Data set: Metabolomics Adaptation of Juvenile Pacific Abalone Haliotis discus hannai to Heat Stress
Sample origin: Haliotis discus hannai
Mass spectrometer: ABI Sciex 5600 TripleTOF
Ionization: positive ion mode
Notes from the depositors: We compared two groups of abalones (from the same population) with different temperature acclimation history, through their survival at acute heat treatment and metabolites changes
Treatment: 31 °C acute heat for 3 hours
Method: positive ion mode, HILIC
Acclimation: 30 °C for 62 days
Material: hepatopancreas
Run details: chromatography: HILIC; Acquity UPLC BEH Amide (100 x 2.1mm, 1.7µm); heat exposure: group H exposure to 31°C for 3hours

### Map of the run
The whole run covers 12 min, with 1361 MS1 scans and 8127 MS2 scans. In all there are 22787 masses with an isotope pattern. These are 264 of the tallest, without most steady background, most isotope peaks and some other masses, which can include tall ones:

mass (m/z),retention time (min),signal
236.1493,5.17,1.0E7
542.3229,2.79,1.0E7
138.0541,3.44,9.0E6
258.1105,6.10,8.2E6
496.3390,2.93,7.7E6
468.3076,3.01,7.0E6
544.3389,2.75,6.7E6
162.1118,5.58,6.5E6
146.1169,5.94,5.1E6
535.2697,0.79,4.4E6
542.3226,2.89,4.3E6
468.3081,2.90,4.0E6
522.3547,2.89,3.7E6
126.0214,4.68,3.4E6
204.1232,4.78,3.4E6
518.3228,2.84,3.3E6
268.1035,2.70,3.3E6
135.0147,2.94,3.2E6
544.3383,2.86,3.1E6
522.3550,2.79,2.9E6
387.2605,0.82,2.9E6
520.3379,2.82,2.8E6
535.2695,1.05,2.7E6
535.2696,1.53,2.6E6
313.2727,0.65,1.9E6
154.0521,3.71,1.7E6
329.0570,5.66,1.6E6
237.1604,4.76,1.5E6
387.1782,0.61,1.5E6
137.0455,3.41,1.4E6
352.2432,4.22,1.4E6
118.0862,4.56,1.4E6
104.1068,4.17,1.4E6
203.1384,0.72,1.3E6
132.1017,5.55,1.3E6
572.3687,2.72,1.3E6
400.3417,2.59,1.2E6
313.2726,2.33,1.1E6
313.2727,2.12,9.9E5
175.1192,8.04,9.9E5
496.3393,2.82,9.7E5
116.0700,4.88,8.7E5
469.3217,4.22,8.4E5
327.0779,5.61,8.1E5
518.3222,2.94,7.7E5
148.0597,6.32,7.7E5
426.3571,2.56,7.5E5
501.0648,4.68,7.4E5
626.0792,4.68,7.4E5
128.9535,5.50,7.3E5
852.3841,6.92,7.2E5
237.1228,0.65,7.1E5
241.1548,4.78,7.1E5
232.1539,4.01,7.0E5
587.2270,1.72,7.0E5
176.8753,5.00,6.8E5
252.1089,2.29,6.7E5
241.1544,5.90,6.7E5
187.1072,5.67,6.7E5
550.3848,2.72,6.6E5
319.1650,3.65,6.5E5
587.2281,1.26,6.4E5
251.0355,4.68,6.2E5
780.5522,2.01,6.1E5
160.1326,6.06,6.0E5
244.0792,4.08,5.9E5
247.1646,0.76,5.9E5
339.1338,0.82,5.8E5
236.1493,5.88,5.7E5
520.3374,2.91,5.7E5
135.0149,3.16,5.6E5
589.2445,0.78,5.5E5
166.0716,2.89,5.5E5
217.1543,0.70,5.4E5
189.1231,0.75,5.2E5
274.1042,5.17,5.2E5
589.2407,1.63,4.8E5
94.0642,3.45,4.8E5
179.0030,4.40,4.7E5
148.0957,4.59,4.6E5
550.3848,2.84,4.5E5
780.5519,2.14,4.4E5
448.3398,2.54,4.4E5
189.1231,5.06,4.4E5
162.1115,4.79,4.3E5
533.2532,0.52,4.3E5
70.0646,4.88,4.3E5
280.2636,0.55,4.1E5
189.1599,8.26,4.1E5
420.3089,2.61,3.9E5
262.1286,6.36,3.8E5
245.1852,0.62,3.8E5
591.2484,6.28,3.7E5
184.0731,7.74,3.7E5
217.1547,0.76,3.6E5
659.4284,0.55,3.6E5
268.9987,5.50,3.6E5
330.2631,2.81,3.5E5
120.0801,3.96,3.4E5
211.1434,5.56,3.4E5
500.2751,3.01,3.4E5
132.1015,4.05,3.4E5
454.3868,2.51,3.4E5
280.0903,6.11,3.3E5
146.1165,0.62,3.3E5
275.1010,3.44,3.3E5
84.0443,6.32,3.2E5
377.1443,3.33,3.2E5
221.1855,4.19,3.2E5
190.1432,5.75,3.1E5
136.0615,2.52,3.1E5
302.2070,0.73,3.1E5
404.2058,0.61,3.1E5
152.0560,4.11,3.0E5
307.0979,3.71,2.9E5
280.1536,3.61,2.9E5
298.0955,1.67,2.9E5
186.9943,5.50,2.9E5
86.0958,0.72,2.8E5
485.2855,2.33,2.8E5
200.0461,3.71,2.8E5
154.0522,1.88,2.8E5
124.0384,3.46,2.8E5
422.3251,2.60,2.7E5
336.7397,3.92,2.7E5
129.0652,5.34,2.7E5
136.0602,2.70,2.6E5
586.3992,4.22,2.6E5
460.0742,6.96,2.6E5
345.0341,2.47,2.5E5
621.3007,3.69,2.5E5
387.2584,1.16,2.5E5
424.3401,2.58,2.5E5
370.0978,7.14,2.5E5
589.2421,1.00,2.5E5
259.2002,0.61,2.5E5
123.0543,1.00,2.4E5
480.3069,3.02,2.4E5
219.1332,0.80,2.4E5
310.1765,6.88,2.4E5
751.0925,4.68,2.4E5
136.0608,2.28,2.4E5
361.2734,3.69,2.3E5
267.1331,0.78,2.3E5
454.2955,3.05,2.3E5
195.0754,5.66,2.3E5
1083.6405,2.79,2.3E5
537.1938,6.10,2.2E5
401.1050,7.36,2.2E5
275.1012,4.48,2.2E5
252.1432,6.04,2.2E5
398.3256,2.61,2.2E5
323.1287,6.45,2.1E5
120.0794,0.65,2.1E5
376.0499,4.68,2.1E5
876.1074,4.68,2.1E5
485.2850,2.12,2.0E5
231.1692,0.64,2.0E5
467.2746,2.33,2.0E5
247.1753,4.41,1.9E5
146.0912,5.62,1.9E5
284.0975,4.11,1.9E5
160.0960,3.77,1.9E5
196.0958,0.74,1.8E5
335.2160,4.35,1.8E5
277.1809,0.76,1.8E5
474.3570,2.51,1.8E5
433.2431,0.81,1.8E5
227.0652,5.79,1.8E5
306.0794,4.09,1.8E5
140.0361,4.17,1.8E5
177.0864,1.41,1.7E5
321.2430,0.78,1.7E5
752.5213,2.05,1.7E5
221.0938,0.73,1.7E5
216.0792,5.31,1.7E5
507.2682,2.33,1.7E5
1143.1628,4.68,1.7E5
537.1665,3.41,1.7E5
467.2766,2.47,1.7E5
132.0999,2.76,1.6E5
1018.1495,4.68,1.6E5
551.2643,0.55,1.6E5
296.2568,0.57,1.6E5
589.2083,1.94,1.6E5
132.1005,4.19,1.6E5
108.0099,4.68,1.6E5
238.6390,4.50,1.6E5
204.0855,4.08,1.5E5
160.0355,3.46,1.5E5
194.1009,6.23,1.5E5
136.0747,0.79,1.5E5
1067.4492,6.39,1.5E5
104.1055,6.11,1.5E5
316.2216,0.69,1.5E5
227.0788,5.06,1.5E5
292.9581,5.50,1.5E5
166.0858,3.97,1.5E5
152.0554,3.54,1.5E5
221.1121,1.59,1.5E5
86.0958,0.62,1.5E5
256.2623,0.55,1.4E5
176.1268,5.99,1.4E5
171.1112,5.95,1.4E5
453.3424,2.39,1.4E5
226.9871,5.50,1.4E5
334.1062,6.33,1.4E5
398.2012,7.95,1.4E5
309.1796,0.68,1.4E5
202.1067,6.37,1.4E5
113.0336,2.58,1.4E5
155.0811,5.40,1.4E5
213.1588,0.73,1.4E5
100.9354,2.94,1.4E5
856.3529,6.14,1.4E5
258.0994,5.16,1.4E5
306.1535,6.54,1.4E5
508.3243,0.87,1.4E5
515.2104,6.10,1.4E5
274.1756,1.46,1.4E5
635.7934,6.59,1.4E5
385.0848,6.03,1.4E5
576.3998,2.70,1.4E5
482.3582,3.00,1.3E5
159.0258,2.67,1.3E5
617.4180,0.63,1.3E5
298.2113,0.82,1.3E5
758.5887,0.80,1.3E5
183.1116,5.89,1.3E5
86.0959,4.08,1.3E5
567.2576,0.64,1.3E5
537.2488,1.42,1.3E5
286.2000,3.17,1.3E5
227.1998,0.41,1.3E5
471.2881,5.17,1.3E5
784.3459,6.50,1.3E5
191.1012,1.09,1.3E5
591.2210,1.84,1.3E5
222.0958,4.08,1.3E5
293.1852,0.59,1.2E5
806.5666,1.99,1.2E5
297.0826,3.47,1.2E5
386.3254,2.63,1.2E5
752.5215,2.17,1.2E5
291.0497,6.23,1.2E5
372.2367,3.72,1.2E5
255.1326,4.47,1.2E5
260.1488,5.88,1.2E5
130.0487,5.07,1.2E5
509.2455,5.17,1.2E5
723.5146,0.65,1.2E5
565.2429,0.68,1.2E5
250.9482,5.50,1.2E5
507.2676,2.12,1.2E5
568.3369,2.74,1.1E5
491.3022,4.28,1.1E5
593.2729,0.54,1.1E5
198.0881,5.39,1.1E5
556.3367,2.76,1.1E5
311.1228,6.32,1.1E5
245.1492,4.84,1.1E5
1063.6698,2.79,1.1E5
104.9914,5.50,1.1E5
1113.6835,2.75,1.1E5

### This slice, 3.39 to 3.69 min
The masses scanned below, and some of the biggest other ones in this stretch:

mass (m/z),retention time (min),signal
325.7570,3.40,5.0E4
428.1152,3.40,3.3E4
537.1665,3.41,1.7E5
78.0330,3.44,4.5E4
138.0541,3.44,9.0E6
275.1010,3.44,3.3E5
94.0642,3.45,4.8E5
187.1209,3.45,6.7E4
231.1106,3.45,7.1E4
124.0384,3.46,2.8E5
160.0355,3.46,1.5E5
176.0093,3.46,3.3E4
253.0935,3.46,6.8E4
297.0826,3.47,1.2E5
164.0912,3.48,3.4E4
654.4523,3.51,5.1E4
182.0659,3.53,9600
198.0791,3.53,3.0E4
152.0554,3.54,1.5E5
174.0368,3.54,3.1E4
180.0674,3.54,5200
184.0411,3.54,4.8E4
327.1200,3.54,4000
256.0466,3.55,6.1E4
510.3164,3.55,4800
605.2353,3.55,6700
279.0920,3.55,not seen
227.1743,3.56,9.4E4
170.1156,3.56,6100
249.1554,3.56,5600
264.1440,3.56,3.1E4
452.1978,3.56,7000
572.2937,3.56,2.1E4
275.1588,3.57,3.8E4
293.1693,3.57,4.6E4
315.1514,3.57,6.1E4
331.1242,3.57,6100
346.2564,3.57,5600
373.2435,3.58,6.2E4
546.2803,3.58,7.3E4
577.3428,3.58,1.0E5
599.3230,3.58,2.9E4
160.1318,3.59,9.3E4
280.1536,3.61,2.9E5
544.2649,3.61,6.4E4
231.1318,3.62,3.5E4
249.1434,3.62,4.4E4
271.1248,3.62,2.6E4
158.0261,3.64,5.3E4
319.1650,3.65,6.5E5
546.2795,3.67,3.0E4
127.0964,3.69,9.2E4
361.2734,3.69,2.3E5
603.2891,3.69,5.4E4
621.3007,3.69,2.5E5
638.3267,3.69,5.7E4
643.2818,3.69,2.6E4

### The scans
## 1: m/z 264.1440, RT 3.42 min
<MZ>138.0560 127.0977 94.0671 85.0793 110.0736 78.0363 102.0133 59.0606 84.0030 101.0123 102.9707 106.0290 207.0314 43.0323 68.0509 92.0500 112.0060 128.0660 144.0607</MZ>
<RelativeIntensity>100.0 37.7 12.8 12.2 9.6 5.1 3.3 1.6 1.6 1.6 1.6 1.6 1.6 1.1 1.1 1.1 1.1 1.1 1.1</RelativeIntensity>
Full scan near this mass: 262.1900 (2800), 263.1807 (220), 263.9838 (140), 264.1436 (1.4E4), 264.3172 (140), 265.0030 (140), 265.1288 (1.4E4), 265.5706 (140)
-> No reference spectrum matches. No formula scored well. Small ions: 94.0671 C6H8N+.

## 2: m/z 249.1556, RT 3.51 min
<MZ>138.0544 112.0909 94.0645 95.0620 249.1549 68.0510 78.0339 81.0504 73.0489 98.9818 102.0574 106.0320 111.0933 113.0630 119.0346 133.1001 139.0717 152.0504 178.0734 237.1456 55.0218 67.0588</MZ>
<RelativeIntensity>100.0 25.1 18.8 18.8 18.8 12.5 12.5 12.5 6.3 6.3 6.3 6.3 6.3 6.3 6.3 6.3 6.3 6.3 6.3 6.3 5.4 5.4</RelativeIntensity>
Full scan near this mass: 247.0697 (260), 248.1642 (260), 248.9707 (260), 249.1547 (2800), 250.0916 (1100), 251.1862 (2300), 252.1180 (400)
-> Composition C12H22N2NaO2+; not identified further. Another ion of the same compound would help confirm this.
Annotated peaks: 138.0544 C5H9NNaO2+ (loss of C7H13N); 111.0933 C6H11N2+ (loss of C6H11NaO2); 102.0574 C4H8NO2+ (loss of C8H14NNa); 95.0620 C5H7N2+ (loss of C7H15NaO2); 78.0339 C5H4N+; 68.0510 C4H6N+ (loss of C8H16NNaO2)

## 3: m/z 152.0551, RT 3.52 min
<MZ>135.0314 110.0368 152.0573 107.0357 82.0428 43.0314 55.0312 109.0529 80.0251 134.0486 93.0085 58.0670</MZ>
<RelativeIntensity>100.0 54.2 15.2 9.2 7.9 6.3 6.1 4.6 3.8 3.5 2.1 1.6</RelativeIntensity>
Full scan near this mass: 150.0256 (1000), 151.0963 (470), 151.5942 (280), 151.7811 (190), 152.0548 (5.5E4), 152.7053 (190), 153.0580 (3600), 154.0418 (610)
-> Neutral formula C5H5N5O ([M+H]+); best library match guanine, SMILES N=c1nc(O)c2nc[nH]c2[nH]1. Alternative with the same formula: Isoguanine (Nc1nc(=O)[nH]c2nc[nH]c12). Compound class: Imidazopyrimidines.
Annotated peaks: 152.0573 C5H6N5O+ precursor; 135.0314 C5H3N4O+ (loss of NH3); 110.0368 C4H4N3O+ (loss of CH2N2); 109.0529 C4H5N4+ (loss of HNCO); 107.0357 C4H3N4+ (loss of CH3NO); 80.0251 C3H2N3+ (loss of C2H4N2O)

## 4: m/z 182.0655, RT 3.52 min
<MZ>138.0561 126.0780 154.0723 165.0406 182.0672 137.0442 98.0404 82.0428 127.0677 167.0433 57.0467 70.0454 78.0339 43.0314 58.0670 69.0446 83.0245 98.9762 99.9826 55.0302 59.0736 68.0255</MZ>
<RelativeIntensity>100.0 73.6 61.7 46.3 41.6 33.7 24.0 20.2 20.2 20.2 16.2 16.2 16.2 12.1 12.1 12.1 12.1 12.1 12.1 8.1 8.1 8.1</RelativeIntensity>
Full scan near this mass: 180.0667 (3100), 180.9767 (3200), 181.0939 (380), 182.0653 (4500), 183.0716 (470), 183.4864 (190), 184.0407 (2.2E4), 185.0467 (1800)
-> Likely formula C6H7N5O2 ([M+H]+, ion C6H8N5O2+). Class: Imidazopyrimidines.
Annotated peaks: 182.0672 C6H8N5O2+ precursor; 165.0406 C6H5N4O2+ (loss of NH3); 154.0723 C5H8N5O+ (loss of CO); 83.0245 C3H3N2O+ (loss of C3H5N3O); 69.0446 C3H5N2+ (loss of C3H3N3O2); 58.0670 C3H8N+ (loss of C3N4O2); 57.0467 C2H5N2+ (loss of C4H3N3O2); 55.0302 C2H3N2+ (loss of C4H5N3O2)

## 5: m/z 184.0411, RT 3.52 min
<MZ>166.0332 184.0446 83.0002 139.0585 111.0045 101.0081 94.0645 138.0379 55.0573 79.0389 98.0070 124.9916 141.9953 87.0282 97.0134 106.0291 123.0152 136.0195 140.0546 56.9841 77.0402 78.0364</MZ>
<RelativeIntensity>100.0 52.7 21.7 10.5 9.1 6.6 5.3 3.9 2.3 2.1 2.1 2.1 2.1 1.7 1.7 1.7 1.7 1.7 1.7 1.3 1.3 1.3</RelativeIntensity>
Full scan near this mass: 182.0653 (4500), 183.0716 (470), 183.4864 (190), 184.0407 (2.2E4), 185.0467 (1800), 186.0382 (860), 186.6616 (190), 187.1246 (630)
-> Precursor ion composition C8H10NO2S+; no structure assigned.
Annotated peaks: 184.0446 C8H10NO2S+ precursor; 166.0332 C8H8NOS+ (loss of H2O); 94.0645 C6H8N+ (loss of C2H2O2S)

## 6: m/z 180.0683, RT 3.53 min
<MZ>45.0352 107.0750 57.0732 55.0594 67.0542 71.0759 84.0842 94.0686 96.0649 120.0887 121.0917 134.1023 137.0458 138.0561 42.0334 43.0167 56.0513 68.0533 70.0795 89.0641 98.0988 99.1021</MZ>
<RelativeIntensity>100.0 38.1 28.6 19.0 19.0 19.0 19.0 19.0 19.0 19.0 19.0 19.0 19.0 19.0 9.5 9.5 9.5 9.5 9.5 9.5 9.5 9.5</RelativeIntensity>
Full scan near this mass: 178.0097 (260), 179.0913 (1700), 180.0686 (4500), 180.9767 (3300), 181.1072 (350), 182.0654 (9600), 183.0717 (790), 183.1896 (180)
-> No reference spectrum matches. No formula scored well. Neutral losses: C3H2O3 to 94.0686. Small ions: 56.0513 C3H6N+, 45.0352 C2H5O+, 43.0167 C2H3O+, 42.0334 C2H4N+.

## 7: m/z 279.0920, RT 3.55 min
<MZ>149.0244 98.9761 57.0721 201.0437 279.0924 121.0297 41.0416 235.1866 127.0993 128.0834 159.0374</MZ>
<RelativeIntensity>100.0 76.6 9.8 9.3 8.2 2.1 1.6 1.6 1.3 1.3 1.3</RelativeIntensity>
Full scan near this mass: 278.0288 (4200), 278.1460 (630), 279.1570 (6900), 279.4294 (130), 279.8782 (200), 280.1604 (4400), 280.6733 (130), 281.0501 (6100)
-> Composition C18H16OP+; not identified further. Some main peaks are unassigned, so the spectrum may be mixed.

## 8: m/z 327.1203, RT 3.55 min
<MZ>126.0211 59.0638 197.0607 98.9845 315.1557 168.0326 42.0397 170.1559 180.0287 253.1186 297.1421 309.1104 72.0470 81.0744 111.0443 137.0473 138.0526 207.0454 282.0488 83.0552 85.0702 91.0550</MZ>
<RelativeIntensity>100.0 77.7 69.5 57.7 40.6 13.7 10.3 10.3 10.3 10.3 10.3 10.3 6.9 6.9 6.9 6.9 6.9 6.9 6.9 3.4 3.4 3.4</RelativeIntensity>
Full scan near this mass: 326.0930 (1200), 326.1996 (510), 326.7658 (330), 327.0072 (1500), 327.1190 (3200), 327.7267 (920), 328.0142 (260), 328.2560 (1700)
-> Likely formula C11H22N2O7S ([M+H]+, ion C11H23N2O7S+).
Annotated peaks: 207.0454 C6H11N2O4S+ (loss of C5H12O3); 197.0607 C5H13N2O4S+ (loss of C6H10O3); 170.1559 C10H20NO+ (loss of CH3NO6S); 168.0326 C4H10NO4S+ (loss of C7H13NO3); 126.0211 C5H4NO3+; 111.0443 C6H7O2+
Ranked candidates for C11H22N2O7S [M+H]+: 0.43 CC(C)(CO)C(O)C(=O)NCCC(=O)NCCS(=O)(=O)O; 0.57 none of these

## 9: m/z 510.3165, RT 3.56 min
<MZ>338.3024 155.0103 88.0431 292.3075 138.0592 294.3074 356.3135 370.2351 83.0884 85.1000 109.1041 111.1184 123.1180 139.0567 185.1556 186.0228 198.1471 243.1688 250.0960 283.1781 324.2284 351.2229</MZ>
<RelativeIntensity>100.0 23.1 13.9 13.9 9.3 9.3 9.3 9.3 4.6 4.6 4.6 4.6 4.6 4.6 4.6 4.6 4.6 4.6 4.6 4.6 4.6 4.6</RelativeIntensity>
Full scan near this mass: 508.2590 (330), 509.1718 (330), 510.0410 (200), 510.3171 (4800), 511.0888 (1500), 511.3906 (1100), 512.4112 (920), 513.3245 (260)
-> Likely formula C24H48NO8P ([M+H]+, ion C24H49NO8P+). Class: Glycerophospholipids.
Annotated peaks: 370.2351 C16H37NO6P+ (loss of C8H12O2); 185.1556 C11H21O2+; 155.0103 C3H8O5P+; 139.0567 C11H7+; 123.1180 C9H15+; 111.1184 C8H15+
Ranked candidates for C24H48NO8P [M+H]+: 0.38 CCCCCCCCC=CCCCCCCCCNC(COP(=O)(O)OCC(O)CO)C(=O)O; 0.62 none of these

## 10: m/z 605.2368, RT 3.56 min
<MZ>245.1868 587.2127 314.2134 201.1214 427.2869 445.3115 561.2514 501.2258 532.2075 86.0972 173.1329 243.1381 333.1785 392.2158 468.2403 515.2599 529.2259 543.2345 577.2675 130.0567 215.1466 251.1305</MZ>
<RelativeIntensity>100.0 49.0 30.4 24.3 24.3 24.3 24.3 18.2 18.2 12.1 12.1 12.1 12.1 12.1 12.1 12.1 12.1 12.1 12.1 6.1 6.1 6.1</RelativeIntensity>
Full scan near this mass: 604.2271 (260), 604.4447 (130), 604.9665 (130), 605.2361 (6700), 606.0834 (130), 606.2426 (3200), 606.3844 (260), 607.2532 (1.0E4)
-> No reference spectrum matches. No formula scored well. Neutral losses: CO2 to 561.2514. Small ions: 86.0972 C5H12N+.

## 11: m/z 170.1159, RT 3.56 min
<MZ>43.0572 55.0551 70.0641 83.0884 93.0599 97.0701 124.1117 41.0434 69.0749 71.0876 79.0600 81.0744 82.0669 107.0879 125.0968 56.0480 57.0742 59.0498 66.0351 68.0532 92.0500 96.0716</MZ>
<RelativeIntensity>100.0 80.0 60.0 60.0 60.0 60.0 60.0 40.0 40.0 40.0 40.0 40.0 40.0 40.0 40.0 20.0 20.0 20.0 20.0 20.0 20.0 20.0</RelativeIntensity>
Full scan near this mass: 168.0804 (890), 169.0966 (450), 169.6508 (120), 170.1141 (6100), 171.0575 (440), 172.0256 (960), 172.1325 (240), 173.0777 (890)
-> Best ion formula, uncertain: C9H16NO2+. The call may need more than this one scan. Some main peaks are unassigned, so the spectrum may be mixed.

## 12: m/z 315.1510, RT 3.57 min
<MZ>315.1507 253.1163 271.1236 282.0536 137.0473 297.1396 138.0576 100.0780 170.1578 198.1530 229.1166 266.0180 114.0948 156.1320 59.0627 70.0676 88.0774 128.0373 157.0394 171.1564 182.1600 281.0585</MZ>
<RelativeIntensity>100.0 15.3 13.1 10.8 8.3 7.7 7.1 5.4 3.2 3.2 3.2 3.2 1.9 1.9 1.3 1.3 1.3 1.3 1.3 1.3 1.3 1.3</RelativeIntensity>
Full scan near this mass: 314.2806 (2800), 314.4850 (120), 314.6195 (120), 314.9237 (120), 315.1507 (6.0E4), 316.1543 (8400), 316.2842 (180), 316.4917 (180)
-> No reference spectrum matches. No formula scored well. Small ions: 100.0780 C5H10NO+, 88.0774 C4H10NO+.

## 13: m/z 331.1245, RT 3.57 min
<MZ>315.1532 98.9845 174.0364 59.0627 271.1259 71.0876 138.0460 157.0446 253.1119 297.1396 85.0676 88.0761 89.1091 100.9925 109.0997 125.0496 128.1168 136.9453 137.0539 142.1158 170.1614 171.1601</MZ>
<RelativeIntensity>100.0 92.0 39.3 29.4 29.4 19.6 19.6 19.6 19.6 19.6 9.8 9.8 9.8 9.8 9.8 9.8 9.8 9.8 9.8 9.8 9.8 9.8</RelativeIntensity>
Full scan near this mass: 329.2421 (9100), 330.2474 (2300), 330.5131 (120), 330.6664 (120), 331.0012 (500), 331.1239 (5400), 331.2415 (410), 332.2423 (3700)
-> Best ion formula, uncertain: C12H24KN2O6+. Another ion of the same compound would help confirm this.

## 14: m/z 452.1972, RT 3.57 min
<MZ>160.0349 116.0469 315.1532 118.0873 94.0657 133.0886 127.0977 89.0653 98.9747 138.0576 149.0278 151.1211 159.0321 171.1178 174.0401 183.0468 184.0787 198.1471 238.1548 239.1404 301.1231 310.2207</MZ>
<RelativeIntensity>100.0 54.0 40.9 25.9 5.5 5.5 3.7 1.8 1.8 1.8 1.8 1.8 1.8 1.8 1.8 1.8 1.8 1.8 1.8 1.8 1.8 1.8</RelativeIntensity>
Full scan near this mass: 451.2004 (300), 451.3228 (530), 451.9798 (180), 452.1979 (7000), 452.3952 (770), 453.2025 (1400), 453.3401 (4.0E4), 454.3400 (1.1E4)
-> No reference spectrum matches. Formula candidates: C25H30N3O3S+, score 0.23. Small ions: 118.0873 C5H12NO2+.

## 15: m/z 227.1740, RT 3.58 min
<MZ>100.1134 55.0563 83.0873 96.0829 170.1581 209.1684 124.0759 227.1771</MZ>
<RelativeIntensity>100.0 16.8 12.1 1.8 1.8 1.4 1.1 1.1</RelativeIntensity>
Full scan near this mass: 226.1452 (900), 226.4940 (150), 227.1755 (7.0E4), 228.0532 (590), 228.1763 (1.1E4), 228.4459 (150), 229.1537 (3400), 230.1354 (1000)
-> Composition C12H23N2O2+; not identified further.
Annotated peaks: 227.1771 C12H23N2O2+ precursor; 100.1134 C6H14N+ (loss of C6H9NO2); 83.0873 C6H11+ (loss of C6H12N2O2)
Ranked candidates for C12H22N2O2 [M+H]+: 0.37 1,8-diazacyclotetradecane-2,7-dione, O=C1CCCCC(=O)NCCCCCCN1; 0.63 none of these

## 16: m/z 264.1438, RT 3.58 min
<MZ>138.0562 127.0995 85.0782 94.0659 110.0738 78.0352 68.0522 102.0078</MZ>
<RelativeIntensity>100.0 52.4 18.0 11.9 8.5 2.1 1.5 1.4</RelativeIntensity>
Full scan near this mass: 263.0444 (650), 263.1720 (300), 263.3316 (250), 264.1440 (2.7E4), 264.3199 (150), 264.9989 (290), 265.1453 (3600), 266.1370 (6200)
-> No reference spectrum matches. Formula candidates: C12H18N5O2+, score 0.80. The first would be C12H17N5O2 as [M+H]+. Under C12H18N5O2+: assigned product ions: 138.0562 C7H8NO2+, 127.0995 C5H11N4+, 94.0659 C6H8N+, 85.0782 C4H9N2+.

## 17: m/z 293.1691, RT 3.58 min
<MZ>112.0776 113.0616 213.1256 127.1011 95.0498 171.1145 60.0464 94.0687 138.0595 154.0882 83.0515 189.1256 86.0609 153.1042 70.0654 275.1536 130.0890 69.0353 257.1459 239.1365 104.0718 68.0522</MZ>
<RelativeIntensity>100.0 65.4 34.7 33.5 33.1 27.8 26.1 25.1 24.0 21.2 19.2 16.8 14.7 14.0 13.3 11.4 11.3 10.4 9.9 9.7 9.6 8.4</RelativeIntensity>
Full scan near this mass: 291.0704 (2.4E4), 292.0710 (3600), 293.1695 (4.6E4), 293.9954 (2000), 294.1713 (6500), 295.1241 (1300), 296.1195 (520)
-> Appears at about the same time as scan 13, and together they fit one molecule, C12H24N2O6, as [M+K]+ there and [M+H]+ here. The ion is then C12H25N2O6+.
Annotated peaks: 213.1256 C10H17N2O3+; 189.1256 C8H17N2O3+ (loss of C4H8O3); 171.1145 C8H15N2O2+ (loss of C4H10O4); 154.0882 C8H12NO2+; 153.1042 C8H13N2O+; 113.0616 C6H9O2+ (loss of C6H16N2O4); 112.0776 C6H10NO+ (loss of C6H15NO5); 104.0718 C4H10NO2+ (loss of C8H15NO4); 95.0498 C6H7O+; 86.0609 C4H8NO+; 70.0654 C4H8N+; 69.0353 C4H5O+; 60.0464 C2H6NO+

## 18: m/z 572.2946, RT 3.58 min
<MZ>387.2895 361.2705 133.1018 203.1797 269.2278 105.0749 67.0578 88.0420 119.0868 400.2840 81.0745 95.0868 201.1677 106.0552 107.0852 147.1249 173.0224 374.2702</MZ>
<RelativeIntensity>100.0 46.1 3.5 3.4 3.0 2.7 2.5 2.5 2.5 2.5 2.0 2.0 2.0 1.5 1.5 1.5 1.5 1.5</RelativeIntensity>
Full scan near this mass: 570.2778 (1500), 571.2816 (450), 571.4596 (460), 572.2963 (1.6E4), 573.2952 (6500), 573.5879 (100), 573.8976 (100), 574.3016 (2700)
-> Best ion formula, uncertain: C28H47NO9P+. A better scan would help confirm this.
Annotated peaks: 387.2895 C25H39O3+ (loss of C3H8NO6P)

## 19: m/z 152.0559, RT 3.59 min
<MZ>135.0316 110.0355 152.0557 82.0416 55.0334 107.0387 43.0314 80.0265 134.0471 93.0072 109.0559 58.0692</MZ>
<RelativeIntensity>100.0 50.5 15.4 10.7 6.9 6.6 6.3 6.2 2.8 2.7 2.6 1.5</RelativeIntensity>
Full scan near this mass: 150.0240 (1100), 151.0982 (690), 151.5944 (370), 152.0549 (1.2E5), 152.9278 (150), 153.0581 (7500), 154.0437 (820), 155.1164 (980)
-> Neutral formula C5H5N5O ([M+H]+); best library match guanine, SMILES c12[nH]cnc1c(O)nc(=N)[nH]2. The isomer Isoguanine (Nc1nc(=O)[nH]c2nc[nH]c12) fits about as well. (Organoheterocyclic compounds / Imidazopyrimidines).
Annotated peaks: 135.0316 C5H3N4O+ (loss of NH3); 110.0355 C4H4N3O+ (loss of CH2N2)

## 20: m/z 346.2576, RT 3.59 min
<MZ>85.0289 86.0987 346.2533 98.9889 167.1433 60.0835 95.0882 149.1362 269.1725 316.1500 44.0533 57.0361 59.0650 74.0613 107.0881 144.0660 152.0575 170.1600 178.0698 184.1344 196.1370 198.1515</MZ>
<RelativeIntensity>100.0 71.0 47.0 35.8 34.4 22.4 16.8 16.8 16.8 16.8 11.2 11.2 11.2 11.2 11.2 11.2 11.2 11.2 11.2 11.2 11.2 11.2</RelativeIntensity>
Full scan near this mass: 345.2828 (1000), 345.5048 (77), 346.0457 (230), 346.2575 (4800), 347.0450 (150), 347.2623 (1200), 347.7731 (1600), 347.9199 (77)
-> Best ion formula, uncertain: C18H36NO5+. The call may need more than this one scan.
Annotated peaks: 198.1515 C11H20NO2+ (loss of C7H16O3); 184.1344 C10H18NO2+ (loss of C8H18O3); 167.1433 C11H19O+ (loss of C7H17NO4); 152.0575 C4H10NO5+ (loss of C14H26); 85.0289 C4H5O2+

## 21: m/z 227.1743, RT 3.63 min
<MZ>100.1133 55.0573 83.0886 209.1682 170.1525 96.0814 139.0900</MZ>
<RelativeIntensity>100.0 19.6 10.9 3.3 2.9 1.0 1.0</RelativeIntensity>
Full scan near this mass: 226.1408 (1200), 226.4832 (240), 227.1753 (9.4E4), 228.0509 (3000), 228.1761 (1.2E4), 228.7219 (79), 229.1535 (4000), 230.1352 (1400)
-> Composition C12H23N2O2+; not identified further.
Annotated peaks: 100.1133 C6H14N+ (loss of C6H9NO2)
Ranked candidates for C12H22N2O2 [M+H]+: 0.37 1,8-diazacyclotetradecane-2,7-dione, O=C1CCCCC(=O)NCCCCCCN1; 0.63 none of these

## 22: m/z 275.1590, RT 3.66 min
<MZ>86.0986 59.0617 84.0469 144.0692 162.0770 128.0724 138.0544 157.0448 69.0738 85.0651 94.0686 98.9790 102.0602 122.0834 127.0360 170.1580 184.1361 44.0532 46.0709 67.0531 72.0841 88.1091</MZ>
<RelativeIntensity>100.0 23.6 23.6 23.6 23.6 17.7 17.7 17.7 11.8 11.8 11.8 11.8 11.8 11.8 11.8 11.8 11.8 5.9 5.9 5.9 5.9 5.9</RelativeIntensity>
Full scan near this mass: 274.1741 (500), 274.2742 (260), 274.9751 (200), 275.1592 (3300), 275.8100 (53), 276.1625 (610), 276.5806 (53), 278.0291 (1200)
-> Best ion formula, uncertain: C12H23N2O5+. Class: Carboxylic acids and derivatives.
Annotated peaks: 184.1361 C10H18NO2+ (loss of C2H5NO3); 162.0770 C6H12NO4+ (loss of C6H11NO); 128.0724 C6H10NO2+ (loss of C6H13NO3); 122.0834 C4H12NO3+ (loss of C8H11NO2); 86.0986 C5H12N+ (loss of C7H11NO5); 85.0651 C5H9O+ (loss of C7H14N2O4); 59.0617 C2H7N2+

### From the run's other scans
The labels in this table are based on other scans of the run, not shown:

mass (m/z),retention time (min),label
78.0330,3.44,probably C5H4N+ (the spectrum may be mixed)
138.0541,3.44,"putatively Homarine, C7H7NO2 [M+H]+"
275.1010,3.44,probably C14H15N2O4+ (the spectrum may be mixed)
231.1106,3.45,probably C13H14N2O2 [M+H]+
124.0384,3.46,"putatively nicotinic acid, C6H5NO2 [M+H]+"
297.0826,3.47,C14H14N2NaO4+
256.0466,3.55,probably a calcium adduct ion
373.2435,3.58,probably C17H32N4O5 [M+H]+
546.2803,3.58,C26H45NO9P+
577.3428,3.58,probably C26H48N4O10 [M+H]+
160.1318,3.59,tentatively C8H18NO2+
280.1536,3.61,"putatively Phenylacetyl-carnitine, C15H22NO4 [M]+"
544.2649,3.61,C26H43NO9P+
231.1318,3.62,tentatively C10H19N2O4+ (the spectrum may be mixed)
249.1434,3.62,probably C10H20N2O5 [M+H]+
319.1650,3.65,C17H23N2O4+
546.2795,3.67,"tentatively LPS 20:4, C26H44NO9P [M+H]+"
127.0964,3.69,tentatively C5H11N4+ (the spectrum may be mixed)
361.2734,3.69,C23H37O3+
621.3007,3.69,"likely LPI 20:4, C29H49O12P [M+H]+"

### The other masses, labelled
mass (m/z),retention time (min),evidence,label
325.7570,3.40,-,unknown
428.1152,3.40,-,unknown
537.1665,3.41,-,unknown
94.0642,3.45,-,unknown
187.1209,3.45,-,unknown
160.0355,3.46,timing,probably [M+Na]+ of the molecule that gives 138.0541 (putatively Homarine)
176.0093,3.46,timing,probably [M+K]+ of the molecule that gives 138.0541 (putatively Homarine)
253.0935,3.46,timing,probably [M+Na]+ of the molecule that gives 231.1106 (C13H14N2O2)
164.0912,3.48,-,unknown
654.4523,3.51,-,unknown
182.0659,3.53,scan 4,probably C6H7N5O2 [M+H]+
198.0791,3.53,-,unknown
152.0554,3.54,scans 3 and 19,"putatively guanine or an isomer, C5H5N5O [M+H]+"
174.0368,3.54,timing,probably [M+Na]+ of the molecule that gives 152.0554 (putatively guanine or an isomer)
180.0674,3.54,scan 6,unknown
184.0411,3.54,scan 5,C8H10NO2S+
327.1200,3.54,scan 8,probably C11H22N2O7S [M+H]+
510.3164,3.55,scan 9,probably C24H48NO8P [M+H]+
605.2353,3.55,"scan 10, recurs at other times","unknown (perhaps background, or a peak's tail)"
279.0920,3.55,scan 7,"probably C18H16OP+ (the spectrum may be mixed) (not in the survey scan, so doubtful)"
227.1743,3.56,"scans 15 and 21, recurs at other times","C12H23N2O2+ (perhaps background, or a peak's tail)"
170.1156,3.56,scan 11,tentatively C9H16NO2+ (the spectrum may be mixed)
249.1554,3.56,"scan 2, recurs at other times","probably C12H22N2NaO2+ (perhaps background, or a peak's tail)"
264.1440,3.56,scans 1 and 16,unknown
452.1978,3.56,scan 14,unknown
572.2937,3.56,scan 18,tentatively C28H47NO9P+
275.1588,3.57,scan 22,tentatively C12H23N2O5+
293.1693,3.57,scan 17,probably C12H24N2O6 [M+H]+
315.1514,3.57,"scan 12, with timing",probably [M+Na]+ of the molecule that gives 293.1693 (C12H24N2O6)
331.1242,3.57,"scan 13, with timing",probably [M+K]+ of the molecule that gives 293.1693 (C12H24N2O6)
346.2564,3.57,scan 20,tentatively C18H36NO5+
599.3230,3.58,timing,probably [M+Na]+ of the molecule that gives 577.3428 (C26H48N4O10)
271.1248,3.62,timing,probably [M+Na]+ of the molecule that gives 249.1434 (C10H20N2O5)
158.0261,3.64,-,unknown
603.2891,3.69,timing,probably [M+H-H2O]+ of the molecule that gives 621.3007 (likely LPI 20:4)
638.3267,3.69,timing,probably [M+NH4]+ of the molecule that gives 621.3007 (likely LPI 20:4)
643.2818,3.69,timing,probably [M+Na]+ of the molecule that gives 621.3007 (likely LPI 20:4)

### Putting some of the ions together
- At 3.44 min, 3 masses probably come from one molecule, putatively Homarine (C7H7NO2): 138.0541 [M+H]+, 160.0355 [M+Na]+ and 176.0093 [M+K]+.
- At 3.45 min, 2 masses probably come from one molecule, C13H14N2O2: 231.1106 [M+H]+ and 253.0935 [M+Na]+.
- At 3.54 min, 2 masses probably come from one molecule, putatively guanine or an isomer (C5H5N5O): 152.0554 [M+H]+ and 174.0368 [M+Na]+.
- At 3.57 min, 3 masses probably come from one molecule, C12H24N2O6: 293.1693 [M+H]+, 315.1514 [M+Na]+ and 331.1242 [M+K]+.
- At 3.58 min, 2 masses probably come from one molecule, C26H48N4O10: 577.3428 [M+H]+ and 599.3230 [M+Na]+.
- At 3.62 min, 2 masses probably come from one molecule, C10H20N2O5: 249.1434 [M+H]+ and 271.1248 [M+Na]+.
- At 3.69 min, 4 masses probably come from one molecule, likely LPI 20:4 (C29H49O12P): 621.3007 [M+H]+, 643.2818 [M+Na]+, 638.3267 [M+NH4]+ and 603.2891 [M+H-H2O]+.